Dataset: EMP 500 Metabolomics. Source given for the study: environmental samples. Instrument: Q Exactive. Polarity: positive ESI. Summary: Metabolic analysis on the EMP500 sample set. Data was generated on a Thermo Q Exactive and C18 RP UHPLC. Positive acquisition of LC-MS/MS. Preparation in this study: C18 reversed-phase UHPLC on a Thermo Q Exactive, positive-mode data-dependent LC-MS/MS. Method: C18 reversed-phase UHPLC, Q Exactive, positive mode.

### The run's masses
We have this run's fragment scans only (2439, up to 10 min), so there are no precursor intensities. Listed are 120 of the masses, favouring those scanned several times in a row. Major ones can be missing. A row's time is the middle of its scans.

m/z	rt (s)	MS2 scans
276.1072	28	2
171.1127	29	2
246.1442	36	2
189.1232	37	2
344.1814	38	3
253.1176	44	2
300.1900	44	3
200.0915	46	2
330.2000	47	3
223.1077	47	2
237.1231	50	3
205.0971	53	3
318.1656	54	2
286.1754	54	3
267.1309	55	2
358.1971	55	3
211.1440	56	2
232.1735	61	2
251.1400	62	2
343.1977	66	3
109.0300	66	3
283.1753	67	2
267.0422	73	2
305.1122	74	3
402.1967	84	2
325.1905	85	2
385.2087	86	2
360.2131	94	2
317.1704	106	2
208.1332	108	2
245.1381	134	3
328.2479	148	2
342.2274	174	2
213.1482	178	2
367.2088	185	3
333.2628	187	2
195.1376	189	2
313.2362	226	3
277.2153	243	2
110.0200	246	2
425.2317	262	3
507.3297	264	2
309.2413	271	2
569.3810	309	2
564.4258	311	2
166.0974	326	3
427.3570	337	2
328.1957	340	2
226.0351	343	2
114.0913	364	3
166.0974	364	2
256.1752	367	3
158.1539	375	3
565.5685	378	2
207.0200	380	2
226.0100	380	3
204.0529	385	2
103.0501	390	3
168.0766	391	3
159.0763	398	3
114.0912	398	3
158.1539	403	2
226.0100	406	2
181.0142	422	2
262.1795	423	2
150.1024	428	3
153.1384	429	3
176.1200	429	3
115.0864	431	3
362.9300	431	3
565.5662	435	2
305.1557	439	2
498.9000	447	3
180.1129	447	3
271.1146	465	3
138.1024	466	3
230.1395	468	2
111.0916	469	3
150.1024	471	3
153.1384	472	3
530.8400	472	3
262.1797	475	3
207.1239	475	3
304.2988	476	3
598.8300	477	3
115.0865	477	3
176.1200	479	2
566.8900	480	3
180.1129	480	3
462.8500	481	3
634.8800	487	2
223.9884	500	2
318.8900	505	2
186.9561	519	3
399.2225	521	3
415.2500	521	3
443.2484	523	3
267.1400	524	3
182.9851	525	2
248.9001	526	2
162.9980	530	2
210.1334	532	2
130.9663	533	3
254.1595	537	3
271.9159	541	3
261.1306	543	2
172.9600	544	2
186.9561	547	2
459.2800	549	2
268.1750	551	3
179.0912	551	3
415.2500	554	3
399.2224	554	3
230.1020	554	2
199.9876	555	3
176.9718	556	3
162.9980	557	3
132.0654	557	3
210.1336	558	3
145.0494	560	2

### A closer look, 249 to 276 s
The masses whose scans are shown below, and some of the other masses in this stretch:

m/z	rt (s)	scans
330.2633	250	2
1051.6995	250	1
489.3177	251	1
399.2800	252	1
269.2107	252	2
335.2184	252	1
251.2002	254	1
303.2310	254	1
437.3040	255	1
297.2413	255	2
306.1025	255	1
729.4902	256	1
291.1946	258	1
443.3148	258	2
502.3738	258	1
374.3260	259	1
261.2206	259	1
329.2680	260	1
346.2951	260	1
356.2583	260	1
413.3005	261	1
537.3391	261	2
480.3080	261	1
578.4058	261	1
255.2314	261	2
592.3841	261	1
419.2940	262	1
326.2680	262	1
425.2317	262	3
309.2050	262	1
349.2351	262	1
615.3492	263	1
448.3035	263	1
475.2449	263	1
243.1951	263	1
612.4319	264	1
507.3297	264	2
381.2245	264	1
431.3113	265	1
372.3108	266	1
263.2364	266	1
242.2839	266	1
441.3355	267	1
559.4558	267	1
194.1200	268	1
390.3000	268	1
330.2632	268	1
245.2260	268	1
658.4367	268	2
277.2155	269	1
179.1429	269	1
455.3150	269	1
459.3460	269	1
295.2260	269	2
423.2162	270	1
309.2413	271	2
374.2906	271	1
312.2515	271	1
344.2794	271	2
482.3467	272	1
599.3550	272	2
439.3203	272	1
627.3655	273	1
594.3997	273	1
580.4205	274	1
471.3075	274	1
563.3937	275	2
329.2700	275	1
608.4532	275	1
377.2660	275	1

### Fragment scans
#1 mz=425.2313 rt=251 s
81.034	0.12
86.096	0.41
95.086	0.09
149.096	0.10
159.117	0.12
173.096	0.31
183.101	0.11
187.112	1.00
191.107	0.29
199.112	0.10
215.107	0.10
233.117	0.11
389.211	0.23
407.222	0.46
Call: Mass differences fit H2O to 407.222, 2 H2O to 389.211. Low-mass fragments fit 159.117 C12H15+, 95.086 C7H11+, 86.096 C5H12N+, 81.034 C5H5O+. Tentative formulas, best first: C18H37N2O7S+, score 0.12. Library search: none.

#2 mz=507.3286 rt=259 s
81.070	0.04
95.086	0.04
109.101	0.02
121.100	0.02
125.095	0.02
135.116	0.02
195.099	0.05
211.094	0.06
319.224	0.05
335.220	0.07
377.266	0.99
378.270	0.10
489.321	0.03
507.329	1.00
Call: C27H48NaO7+; most likely C27H48O7 as [M+Na]+. No structure assigned. This scan alone may not settle the call. (p = 0.71).
Annotated peaks: 195.099 = C9H16NaO3+; 211.094 = C9H16NaO4+; 319.224 = C18H32NaO3+; 507.329 = C27H48NaO7+ (precursor)

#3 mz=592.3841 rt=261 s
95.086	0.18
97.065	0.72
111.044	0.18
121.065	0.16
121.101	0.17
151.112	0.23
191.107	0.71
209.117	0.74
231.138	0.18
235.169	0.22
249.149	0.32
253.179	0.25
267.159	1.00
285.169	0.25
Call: Tentative formulas, best first: C33H54NO8+, score 0.56. If C33H54NO8+: peaks explained: 285.169 C15H25O5+, 267.159 C15H23O4+, 253.179 C15H25O3+, 249.149 C15H21O3+, 235.169 C15H23O2+, 231.138 C15H19O2+, 209.117 C12H17O3+, 191.107 C12H15O2+, 151.112 C10H15O+, 121.101 C9H13+, 121.065 C8H9O+, 111.044 C6H7O2+, 97.065 C6H9O+, 95.086 C7H11+. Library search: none.

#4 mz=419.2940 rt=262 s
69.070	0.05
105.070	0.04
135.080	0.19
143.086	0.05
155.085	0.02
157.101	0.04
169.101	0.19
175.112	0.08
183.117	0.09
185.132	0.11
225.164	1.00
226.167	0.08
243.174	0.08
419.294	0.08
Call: Tentative composition C29H39O2+. (p = 0.79).
Annotated peaks: 69.070 = C5H9+; 135.080 = C9H11O+; 143.086 = C11H11+; 157.101 = C12H13+; 169.101 = C13H13+; 175.112 = C12H15O+; 183.117 = C14H15+; 185.132 = C14H17+; 225.164 = C17H21+; 243.174 = C17H23O+; 419.294 = C29H39O2+ (precursor)

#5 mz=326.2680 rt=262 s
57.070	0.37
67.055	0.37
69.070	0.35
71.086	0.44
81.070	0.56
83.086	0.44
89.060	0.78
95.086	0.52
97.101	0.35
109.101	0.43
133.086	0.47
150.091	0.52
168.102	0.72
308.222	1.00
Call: Tentative composition C19H36NO3+. (p = 0.83).
Annotated peaks: 57.070 = C4H9+; 67.055 = C5H7+; 69.070 = C5H9+; 71.086 = C5H11+; 81.070 = C6H9+; 83.086 = C6H11+; 95.086 = C7H11+; 97.101 = C7H13+; 109.101 = C8H13+; 150.091 = C9H12NO+; 168.102 = C9H14NO2+

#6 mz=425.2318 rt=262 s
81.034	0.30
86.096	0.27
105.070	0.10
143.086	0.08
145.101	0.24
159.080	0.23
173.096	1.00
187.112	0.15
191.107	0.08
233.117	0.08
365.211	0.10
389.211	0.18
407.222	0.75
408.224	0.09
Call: Mass differences fit H2O to 407.222, 2 H2O to 389.211, C2H4O2 to 365.211. Low-mass fragments fit 145.101 C11H13+, 143.086 C11H11+, 105.070 C8H9+, 86.096 C5H12N+, 81.034 C5H5O+. Formula: undetermined. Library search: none.

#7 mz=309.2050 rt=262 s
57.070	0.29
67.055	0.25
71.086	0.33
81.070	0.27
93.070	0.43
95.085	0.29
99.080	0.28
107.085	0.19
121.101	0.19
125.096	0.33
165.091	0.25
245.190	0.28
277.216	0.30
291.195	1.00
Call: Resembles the [M+H]+ spectrum of FA 18:3;O (m/z 295.2268); the precursor differs by +O -H2. (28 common, 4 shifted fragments) Formula C18H28O4, [M+H]+. The scaffold is a hypothesis.
Annotated peaks: 57.070 = C4H9+; 67.055 = C5H7+; 71.086 = C5H11+; 81.070 = C6H9+; 93.070 = C7H9+; 95.085 = C7H11+; 99.080 = C6H11O+; 107.085 = C8H11+; 121.101 = C9H13+; 125.096 = C8H13O+; 165.091 = C10H13O2+; 291.195 = C18H27O3+ (H2O lost)

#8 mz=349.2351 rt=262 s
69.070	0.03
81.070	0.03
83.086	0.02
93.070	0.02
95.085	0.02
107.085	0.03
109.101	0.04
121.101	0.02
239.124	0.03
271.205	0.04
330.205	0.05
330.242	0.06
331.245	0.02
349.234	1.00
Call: Low-mass fragments fit 121.101 C9H13+, 109.101 C8H13+, 107.085 C8H11+, 95.085 C7H11+, 93.070 C7H9+, 83.086 C6H11+, 81.070 C6H9+, 69.070 C5H9+. Formula: undetermined. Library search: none.

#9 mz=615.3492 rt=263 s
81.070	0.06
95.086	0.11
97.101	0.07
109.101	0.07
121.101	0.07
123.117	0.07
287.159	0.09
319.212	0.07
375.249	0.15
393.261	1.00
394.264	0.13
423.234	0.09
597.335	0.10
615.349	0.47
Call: Tentative composition C33H52NaO9+. (p = 0.55).
Annotated peaks: 81.070 = C6H9+; 95.086 = C7H11+; 97.101 = C7H13+; 109.101 = C8H13+; 121.101 = C9H13+; 123.117 = C9H15+; 319.212 = C16H31O6+; 375.249 = C21H36NaO4+; 393.261 = C21H38NaO5+; 423.234 = C21H36NaO7+; 615.349 = C33H52NaO9+ (precursor)

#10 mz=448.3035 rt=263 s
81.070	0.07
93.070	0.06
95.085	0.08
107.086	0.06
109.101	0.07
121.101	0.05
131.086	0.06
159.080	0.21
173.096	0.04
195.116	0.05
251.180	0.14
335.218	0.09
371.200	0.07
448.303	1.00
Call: Ion formula C24H43NNaO5+; adduct and structure open. This ion alone may not settle the call. (p = 0.94).
Annotated peaks: 81.070 = C6H9+; 93.070 = C7H9+; 95.085 = C7H11+; 107.086 = C8H11+; 109.101 = C8H13+; 121.101 = C9H13+; 131.086 = C10H11+; 159.080 = C11H11O+; 173.096 = C12H13O+; 195.116 = C15H15+; 335.218 = C18H32NaO4+; 448.303 = C24H43NNaO5+ (precursor)

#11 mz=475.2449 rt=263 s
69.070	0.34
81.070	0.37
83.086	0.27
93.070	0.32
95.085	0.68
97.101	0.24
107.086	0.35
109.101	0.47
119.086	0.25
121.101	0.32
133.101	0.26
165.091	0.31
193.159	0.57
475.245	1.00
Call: Low-mass fragments fit 133.101 C10H13+, 121.101 C9H13+, 119.086 C9H11+, 109.101 C8H13+, 107.086 C8H11+, 97.101 C7H13+, 95.085 C7H11+, 93.070 C7H9+, 83.086 C6H11+, 81.070 C6H9+, 69.070 C5H9+. Tentative formulas, best first: C23H40O8P+, score 0.40. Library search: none.

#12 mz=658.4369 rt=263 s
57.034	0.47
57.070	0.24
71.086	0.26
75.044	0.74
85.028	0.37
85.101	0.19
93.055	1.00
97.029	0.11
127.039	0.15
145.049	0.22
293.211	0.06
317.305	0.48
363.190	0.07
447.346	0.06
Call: Tentative composition C31H64NO13+.
Annotated peaks: 57.034 = C3H5O+; 57.070 = C4H9+; 71.086 = C5H11+; 75.044 = C3H7O2+; 85.028 = C4H5O2+; 85.101 = C6H13+; 93.055 = C3H9O3+; 97.029 = C5H5O2+; 127.039 = C6H7O3+; 145.049 = C6H9O4+; 293.211 = C18H29O3+; 317.305 = C19H41O3+; 447.346 = C28H47O4+

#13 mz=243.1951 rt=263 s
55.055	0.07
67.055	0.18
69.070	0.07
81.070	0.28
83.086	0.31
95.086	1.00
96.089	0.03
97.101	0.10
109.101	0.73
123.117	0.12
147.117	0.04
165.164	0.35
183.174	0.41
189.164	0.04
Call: Ion formula C14H27O3+; adduct and structure open. (p = 1.00).
Possible structures for C14H26O3 [M+H]+ (probability): [(Z)-12-hydroxydodec-9-enyl] acetate, CC(=O)OCCCCCCCCC=CCCO: 0.15; none of these: 0.85
Annotated peaks: 55.055 = C4H7+; 67.055 = C5H7+; 69.070 = C5H9+; 81.070 = C6H9+; 83.086 = C6H11+; 95.086 = C7H11+; 97.101 = C7H13+; 109.101 = C8H13+; 123.117 = C9H15+; 165.164 = C12H21+ (C2H6O3 lost); 183.174 = C12H23O+ (C2H4O2 lost); 189.164 = C14H21+ (3 H2O lost)

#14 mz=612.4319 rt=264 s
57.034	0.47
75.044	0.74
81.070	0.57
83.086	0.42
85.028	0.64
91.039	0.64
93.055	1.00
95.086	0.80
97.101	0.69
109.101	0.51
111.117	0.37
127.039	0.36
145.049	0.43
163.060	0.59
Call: C30H62NO11+; most likely C30H58O11 as [M+NH4]+. No structure assigned. (p = 0.83).
Annotated peaks: 57.034 = C3H5O+; 75.044 = C3H7O2+; 81.070 = C6H9+; 83.086 = C6H11+; 85.028 = C4H5O2+; 91.039 = C3H7O3+; 93.055 = C3H9O3+; 95.086 = C7H11+; 97.101 = C7H13+; 109.101 = C8H13+; 111.117 = C8H15+; 127.039 = C6H7O3+; 145.049 = C6H9O4+; 163.060 = C6H11O5+

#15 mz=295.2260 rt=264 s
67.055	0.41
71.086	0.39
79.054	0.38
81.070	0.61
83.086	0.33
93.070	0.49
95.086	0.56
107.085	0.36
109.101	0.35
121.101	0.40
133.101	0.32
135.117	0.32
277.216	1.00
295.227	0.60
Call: Ion formula C18H31O3+; adduct and structure open. (p = 1.00).
Annotated peaks: 67.055 = C5H7+; 71.086 = C5H11+; 79.054 = C6H7+; 81.070 = C6H9+; 83.086 = C6H11+; 93.070 = C7H9+; 95.086 = C7H11+; 107.085 = C8H11+; 109.101 = C8H13+; 121.101 = C9H13+; 133.101 = C10H13+; 135.117 = C10H15+; 277.216 = C18H29O2+ (H2O lost); 295.227 = C18H31O3+ (precursor)

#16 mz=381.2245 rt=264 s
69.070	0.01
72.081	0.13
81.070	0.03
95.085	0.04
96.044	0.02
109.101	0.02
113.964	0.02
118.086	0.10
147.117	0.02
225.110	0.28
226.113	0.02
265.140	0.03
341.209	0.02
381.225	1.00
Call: Tentative composition C19H34NaO6+. This ion alone may not settle the call. (p = 0.57).
Annotated peaks: 81.070 = C6H9+; 95.085 = C7H11+; 109.101 = C8H13+; 147.117 = C11H15+; 225.110 = C10H18NaO4+; 265.140 = C13H22NaO4+; 381.225 = C19H34NaO6+ (precursor)

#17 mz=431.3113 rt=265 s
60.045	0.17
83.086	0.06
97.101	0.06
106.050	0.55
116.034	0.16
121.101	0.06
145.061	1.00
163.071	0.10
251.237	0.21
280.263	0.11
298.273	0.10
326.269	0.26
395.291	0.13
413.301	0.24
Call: C22H43N2O6+; most likely C22H42N2O6 as [M+H]+. No structure assigned. (p = 0.98). Class: Carboxylic acids and derivatives.
Annotated peaks: 60.045 = C2H6NO+; 83.086 = C6H11+; 97.101 = C7H13+; 106.050 = C3H8NO3+; 116.034 = C4H6NO3+; 121.101 = C9H13+; 145.061 = C5H9N2O3+; 163.071 = C5H11N2O4+; 251.237 = C17H31O+; 280.263 = C18H34NO+; 298.273 = C18H36NO2+; 326.269 = C19H36NO3+; 395.291 = C22H39N2O4+ (2 H2O lost); 413.301 = C22H41N2O5+ (H2O lost)

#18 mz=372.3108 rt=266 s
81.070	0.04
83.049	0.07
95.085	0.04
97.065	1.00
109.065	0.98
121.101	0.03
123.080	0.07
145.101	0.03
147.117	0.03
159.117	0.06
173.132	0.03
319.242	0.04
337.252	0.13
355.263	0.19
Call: Tentative composition C21H42NO4+. (p = 0.68).
Annotated peaks: 81.070 = C6H9+; 83.049 = C5H7O+; 97.065 = C6H9O+; 109.065 = C7H9O+; 123.080 = C8H11O+; 159.117 = C12H15+

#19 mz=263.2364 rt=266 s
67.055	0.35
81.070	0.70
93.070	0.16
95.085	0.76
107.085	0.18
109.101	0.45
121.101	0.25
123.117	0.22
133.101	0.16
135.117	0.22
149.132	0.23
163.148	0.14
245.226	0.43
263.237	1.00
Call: Ion formula C18H31O+; adduct and structure open. (p = 1.00).
Annotated peaks: 67.055 = C5H7+; 81.070 = C6H9+; 93.070 = C7H9+; 95.085 = C7H11+; 107.085 = C8H11+; 109.101 = C8H13+; 121.101 = C9H13+; 123.117 = C9H15+; 133.101 = C10H13+; 135.117 = C10H15+; 149.132 = C11H17+; 163.148 = C12H19+; 245.226 = C18H29+ (H2O lost); 263.237 = C18H31O+ (precursor)

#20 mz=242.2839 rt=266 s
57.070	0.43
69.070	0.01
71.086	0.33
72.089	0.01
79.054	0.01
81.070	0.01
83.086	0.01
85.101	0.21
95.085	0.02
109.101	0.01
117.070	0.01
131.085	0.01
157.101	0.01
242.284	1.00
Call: Ion formula C16H36N+; adduct and structure open. (p = 1.00).
Annotated peaks: 57.070 = C4H9+; 71.086 = C5H11+; 85.101 = C6H13+; 242.284 = C16H36N+ (precursor)

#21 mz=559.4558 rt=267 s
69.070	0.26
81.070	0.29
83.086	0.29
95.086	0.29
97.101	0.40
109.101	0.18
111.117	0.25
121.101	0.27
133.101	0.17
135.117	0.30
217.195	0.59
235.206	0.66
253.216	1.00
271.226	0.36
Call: Tentative composition C32H63O7+. (p = 0.53).
Possible structures for C32H62O7 [M+H]+ (probability): O=C(O)CCCCCCCCC(O)CCCCCCOC(=O)CCCCCCCCC(O)CCCCCCO: 0.07; O=C(O)CCCCCCCCC(CCCCCCO)OC(=O)CCCCCCCCC(O)CCCCCCO: 0.06; none of these: 0.87
Annotated peaks: 69.070 = C5H9+; 81.070 = C6H9+; 83.086 = C6H11+; 95.086 = C7H11+; 97.101 = C7H13+; 109.101 = C8H13+; 111.117 = C8H15+; 121.101 = C9H13+; 133.101 = C10H13+; 135.117 = C10H15+; 217.195 = C16H25+; 235.206 = C16H27O+; 253.216 = C16H29O2+; 271.226 = C16H31O3+

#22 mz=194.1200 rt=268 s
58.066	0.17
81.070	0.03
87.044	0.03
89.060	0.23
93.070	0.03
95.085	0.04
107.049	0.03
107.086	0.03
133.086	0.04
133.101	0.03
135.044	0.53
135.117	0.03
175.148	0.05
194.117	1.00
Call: C11H16NO2+; most likely C11H15NO2 as [M+H]+. No structure assigned. (p = 0.79).
Possible structures for C11H15NO2 [M+H]+ (probability): Butyl 4-aminobenzoate, CCCCOC(=O)c1ccc(N)cc1: 0.20; pentyl pyridine-4-carboxylate, CCCCCOC(=O)c1ccncc1: 0.04; none of these: 0.76
Annotated peaks: 58.066 = C3H8N+; 81.070 = C6H9+; 87.044 = C4H7O2+; 93.070 = C7H9+; 95.085 = C7H11+ (C4H5NO2 lost); 107.049 = C7H7O+ (C4H9NO lost); 107.086 = C8H11+ (C3H5NO2 lost); 133.101 = C10H13+ (CH3NO2 lost); 135.044 = C8H7O2+ (C3H9N lost); 135.117 = C10H15+ (CHNO2 lost); 194.117 = C11H16NO2+ (precursor)

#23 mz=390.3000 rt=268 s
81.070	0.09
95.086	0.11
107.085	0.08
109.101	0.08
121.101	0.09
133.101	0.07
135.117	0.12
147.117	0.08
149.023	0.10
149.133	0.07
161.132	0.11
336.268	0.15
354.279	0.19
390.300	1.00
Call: Ion formula C24H40NO3+; adduct and structure open. (p = 0.99).
Annotated peaks: 81.070 = C6H9+; 95.086 = C7H11+; 107.085 = C8H11+; 109.101 = C8H13+; 121.101 = C9H13+; 133.101 = C10H13+; 135.117 = C10H15+; 147.117 = C11H15+; 149.023 = C8H5O3+; 149.133 = C11H17+; 161.132 = C12H17+; 336.268 = C24H34N+ (3 H2O lost); 354.279 = C24H36NO+ (2 H2O lost); 390.300 = C24H40NO3+ (precursor)

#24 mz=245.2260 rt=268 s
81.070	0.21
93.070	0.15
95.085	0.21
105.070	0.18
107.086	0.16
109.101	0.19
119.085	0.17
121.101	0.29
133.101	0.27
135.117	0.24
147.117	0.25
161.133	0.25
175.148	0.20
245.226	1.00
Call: Ion formula C18H29+; adduct and structure open. (p = 1.00).
Annotated peaks: 81.070 = C6H9+; 93.070 = C7H9+; 95.085 = C7H11+; 105.070 = C8H9+; 107.086 = C8H11+; 109.101 = C8H13+; 119.085 = C9H11+; 121.101 = C9H13+; 133.101 = C10H13+; 135.117 = C10H15+; 147.117 = C11H15+ (C7H14 lost); 161.133 = C12H17+ (C6H12 lost); 175.148 = C13H19+ (C5H10 lost); 245.226 = C18H29+ (precursor)

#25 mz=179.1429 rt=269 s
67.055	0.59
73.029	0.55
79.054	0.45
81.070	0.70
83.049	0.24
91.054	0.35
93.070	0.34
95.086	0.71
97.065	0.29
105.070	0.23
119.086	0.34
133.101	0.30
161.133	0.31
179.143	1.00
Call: Ion formula C12H19O+; adduct and structure open. (p = 1.00).
Annotated peaks: 67.055 = C5H7+; 79.054 = C6H7+; 81.070 = C6H9+ (C6H10O lost); 83.049 = C5H7O+ (C7H12 lost); 91.054 = C7H7+ (C5H12O lost); 93.070 = C7H9+ (C5H10O lost); 95.086 = C7H11+ (C5H8O lost); 97.065 = C6H9O+ (C6H10 lost); 105.070 = C8H9+ (C4H10O lost); 119.086 = C9H11+ (C3H8O lost); 133.101 = C10H13+ (C2H6O lost); 161.133 = C12H17+ (H2O lost); 179.143 = C12H19O+ (precursor)

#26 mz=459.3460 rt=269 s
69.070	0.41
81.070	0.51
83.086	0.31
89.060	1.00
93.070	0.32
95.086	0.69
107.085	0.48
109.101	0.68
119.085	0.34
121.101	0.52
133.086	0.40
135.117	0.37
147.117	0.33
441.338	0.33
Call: C29H47O4+; most likely C29H46O4 as [M+H]+. No structure assigned. (p = 0.94).
Annotated peaks: 69.070 = C5H9+; 81.070 = C6H9+; 83.086 = C6H11+; 93.070 = C7H9+; 95.086 = C7H11+; 107.085 = C8H11+; 109.101 = C8H13+; 119.085 = C9H11+; 121.101 = C9H13+; 135.117 = C10H15+; 147.117 = C11H15+; 441.338 = C29H45O3+ (H2O lost)

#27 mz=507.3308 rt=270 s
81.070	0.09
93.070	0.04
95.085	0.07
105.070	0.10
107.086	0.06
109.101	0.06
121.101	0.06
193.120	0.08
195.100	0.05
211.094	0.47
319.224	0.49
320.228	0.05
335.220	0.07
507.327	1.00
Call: C27H48NaO7+; most likely C27H48O7 as [M+Na]+. No structure assigned. (p = 0.83).
Annotated peaks: 81.070 = C6H9+; 93.070 = C7H9+; 95.085 = C7H11+; 105.070 = C8H9+; 107.086 = C8H11+; 109.101 = C8H13+; 121.101 = C9H13+; 193.120 = C10H18NaO2+; 195.100 = C9H16NaO3+; 211.094 = C9H16NaO4+; 319.224 = C18H32NaO3+; 507.327 = C27H48NaO7+ (precursor)

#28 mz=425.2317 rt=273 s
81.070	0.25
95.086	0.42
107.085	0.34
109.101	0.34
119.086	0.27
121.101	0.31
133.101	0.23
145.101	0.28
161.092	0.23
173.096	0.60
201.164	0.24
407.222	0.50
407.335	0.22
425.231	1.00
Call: Tentative composition C26H33O5+. (p = 0.59).
Annotated peaks: 81.070 = C6H9+; 95.086 = C7H11+; 107.085 = C8H11+; 109.101 = C8H13+; 119.086 = C9H11+; 121.101 = C9H13+; 133.101 = C10H13+; 145.101 = C11H13+; 173.096 = C12H13O+; 201.164 = C15H21+; 407.222 = C26H31O4+ (H2O lost); 425.231 = C26H33O5+ (precursor)

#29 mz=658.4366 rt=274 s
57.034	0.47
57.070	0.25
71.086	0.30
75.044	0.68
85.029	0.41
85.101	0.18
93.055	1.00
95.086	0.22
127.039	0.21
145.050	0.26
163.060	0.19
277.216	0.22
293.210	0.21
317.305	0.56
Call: Tentative composition C31H64NO13+. (p = 0.59).
Possible structures for C31H60O13 [M+NH4]+ (probability): CCCCCCCCCCCCCCCCOCC(OC)OC1OC(CO)C(OC2OC(CO)C(O)C(O)C2O)C(O)C1O: 0.21; CCCCCCCCCCCCCCCCOCC(O)COC1OC(CO)C(OC2OC(CO)C(O)C(O)C2O)C(O)C1O: 0.13; CCCCCCCCCCCCCCCCOC(COC1OC(C(O)CO)C(O)C1O)COC1OC(C(O)CO)C(O)C1O: 0.09; CCCCCCCCCCCCCCCCOC(COC1OC(CO)C(O)C(O)C1O)COC1OC(C(O)CO)C(O)C1O: 0.06; CCCCCCCCCCCCCCCCOC(COC1OC(CO)C(O)C(O)C1O)COC1OC(CO)C(O)C(O)C1O: 0.05; none of these: 0.46
Annotated peaks: 57.034 = C3H5O+; 57.070 = C4H9+; 71.086 = C5H11+; 75.044 = C3H7O2+; 85.029 = C4H5O2+; 85.101 = C6H13+; 93.055 = C3H9O3+; 95.086 = C7H11+; 127.039 = C6H7O3+; 145.050 = C6H9O4+; 163.060 = C6H11O5+; 277.216 = C18H29O2+; 293.210 = C18H29O3+; 317.305 = C19H41O3+

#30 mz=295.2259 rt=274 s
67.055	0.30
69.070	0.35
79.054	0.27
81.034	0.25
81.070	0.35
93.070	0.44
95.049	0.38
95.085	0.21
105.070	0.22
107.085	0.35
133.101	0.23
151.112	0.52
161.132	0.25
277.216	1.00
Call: Ion formula C18H31O3+; adduct and structure open. (p = 1.00). Class: Fatty Acyls.
Annotated peaks: 67.055 = C5H7+; 69.070 = C5H9+; 79.054 = C6H7+; 81.034 = C5H5O+; 81.070 = C6H9+; 93.070 = C7H9+; 95.049 = C6H7O+; 95.085 = C7H11+; 105.070 = C8H9+; 107.085 = C8H11+; 133.101 = C10H13+; 151.112 = C10H15O+; 161.132 = C12H17+; 277.216 = C18H29O2+ (H2O lost)

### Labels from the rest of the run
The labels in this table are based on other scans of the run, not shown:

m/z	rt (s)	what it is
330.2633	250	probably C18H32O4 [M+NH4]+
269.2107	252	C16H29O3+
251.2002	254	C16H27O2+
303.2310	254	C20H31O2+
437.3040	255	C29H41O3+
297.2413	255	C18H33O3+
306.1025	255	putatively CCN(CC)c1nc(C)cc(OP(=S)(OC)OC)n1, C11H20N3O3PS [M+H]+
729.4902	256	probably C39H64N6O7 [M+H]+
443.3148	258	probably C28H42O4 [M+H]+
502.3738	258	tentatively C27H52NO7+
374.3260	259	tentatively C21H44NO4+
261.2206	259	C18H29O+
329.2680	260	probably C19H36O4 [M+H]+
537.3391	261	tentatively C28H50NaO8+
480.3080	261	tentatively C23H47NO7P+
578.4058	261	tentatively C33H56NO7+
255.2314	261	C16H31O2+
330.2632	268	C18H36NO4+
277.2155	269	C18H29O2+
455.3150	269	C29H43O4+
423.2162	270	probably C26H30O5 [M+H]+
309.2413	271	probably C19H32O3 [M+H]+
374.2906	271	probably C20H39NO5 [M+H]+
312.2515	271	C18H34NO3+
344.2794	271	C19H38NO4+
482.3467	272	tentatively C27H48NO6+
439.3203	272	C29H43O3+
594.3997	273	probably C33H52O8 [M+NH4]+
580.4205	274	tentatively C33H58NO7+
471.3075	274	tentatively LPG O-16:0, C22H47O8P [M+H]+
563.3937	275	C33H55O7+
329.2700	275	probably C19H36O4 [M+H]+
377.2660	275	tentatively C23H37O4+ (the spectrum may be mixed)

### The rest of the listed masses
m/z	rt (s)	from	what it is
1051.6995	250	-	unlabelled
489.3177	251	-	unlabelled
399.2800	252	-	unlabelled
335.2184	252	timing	probably [M+Na]+ of the molecule that gives 330.2633 (C18H32O4)
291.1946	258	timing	probably [M+H-H2O]+ of the molecule that gives 309.2050 (C18H28O4)
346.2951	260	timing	probably [M+NH4]+ of the molecule that gives 329.2680 (C19H36O4)
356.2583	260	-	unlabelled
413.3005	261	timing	probably [M+H-H2O]+ of the molecule that gives 431.3113 (C22H42N2O6)
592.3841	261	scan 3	unlabelled
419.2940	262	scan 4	tentatively C29H39O2+
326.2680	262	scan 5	tentatively C19H36NO3+
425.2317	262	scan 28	tentatively C26H33O5+
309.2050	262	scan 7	probably C18H28O4 [M+H]+
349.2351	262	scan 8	unlabelled
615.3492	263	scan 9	tentatively C33H52NaO9+
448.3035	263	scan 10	probably C24H43NNaO5+
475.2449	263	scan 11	unlabelled
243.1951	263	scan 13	C14H27O3+
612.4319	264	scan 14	probably C30H58O11 [M+NH4]+
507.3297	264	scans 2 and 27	probably C27H48O7 [M+Na]+
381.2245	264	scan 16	tentatively C19H34NaO6+
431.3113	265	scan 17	probably C22H42N2O6 [M+H]+
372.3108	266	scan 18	tentatively C21H42NO4+
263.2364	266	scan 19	C18H31O+
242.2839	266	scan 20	C16H36N+
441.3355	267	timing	probably [M+H-H2O]+ of the molecule that gives 459.3460 (C29H46O4)
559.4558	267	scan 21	tentatively C32H63O7+
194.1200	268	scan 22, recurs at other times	probably C11H15NO2 [M+H]+ (perhaps background, or a peak's tail)
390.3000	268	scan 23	C24H40NO3+
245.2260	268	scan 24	C18H29+
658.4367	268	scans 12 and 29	tentatively C31H64NO13+
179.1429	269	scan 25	C12H19O+
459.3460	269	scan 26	probably C29H46O4 [M+H]+
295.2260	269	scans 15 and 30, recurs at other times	C18H31O3+ (perhaps background, or a peak's tail)
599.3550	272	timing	probably [M+Na]+ of the molecule that gives 594.3997 (C33H52O8)
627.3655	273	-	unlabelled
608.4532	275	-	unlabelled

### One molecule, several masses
- At 250 s, 2 masses probably come from one molecule, C18H32O4: 330.2633 [M+NH4]+ and 335.2184 [M+Na]+.
- At 260 s, 2 masses probably come from one molecule, C19H36O4: 329.2680 [M+H]+ and 346.2951 [M+NH4]+.
- At 262 s, 2 masses probably come from one molecule, C18H28O4: 309.2050 [M+H]+ and 291.1946 [M+H-H2O]+.
- At 265 s, 2 masses probably come from one molecule, C22H42N2O6: 431.3113 [M+H]+ and 413.3005 [M+H-H2O]+.
- At 269 s, 2 masses probably come from one molecule, C29H46O4: 459.3460 [M+H]+ and 441.3355 [M+H-H2O]+.
- At 273 s, 2 masses probably come from one molecule, C33H52O8: 594.3997 [M+NH4]+ and 599.3550 [M+Na]+.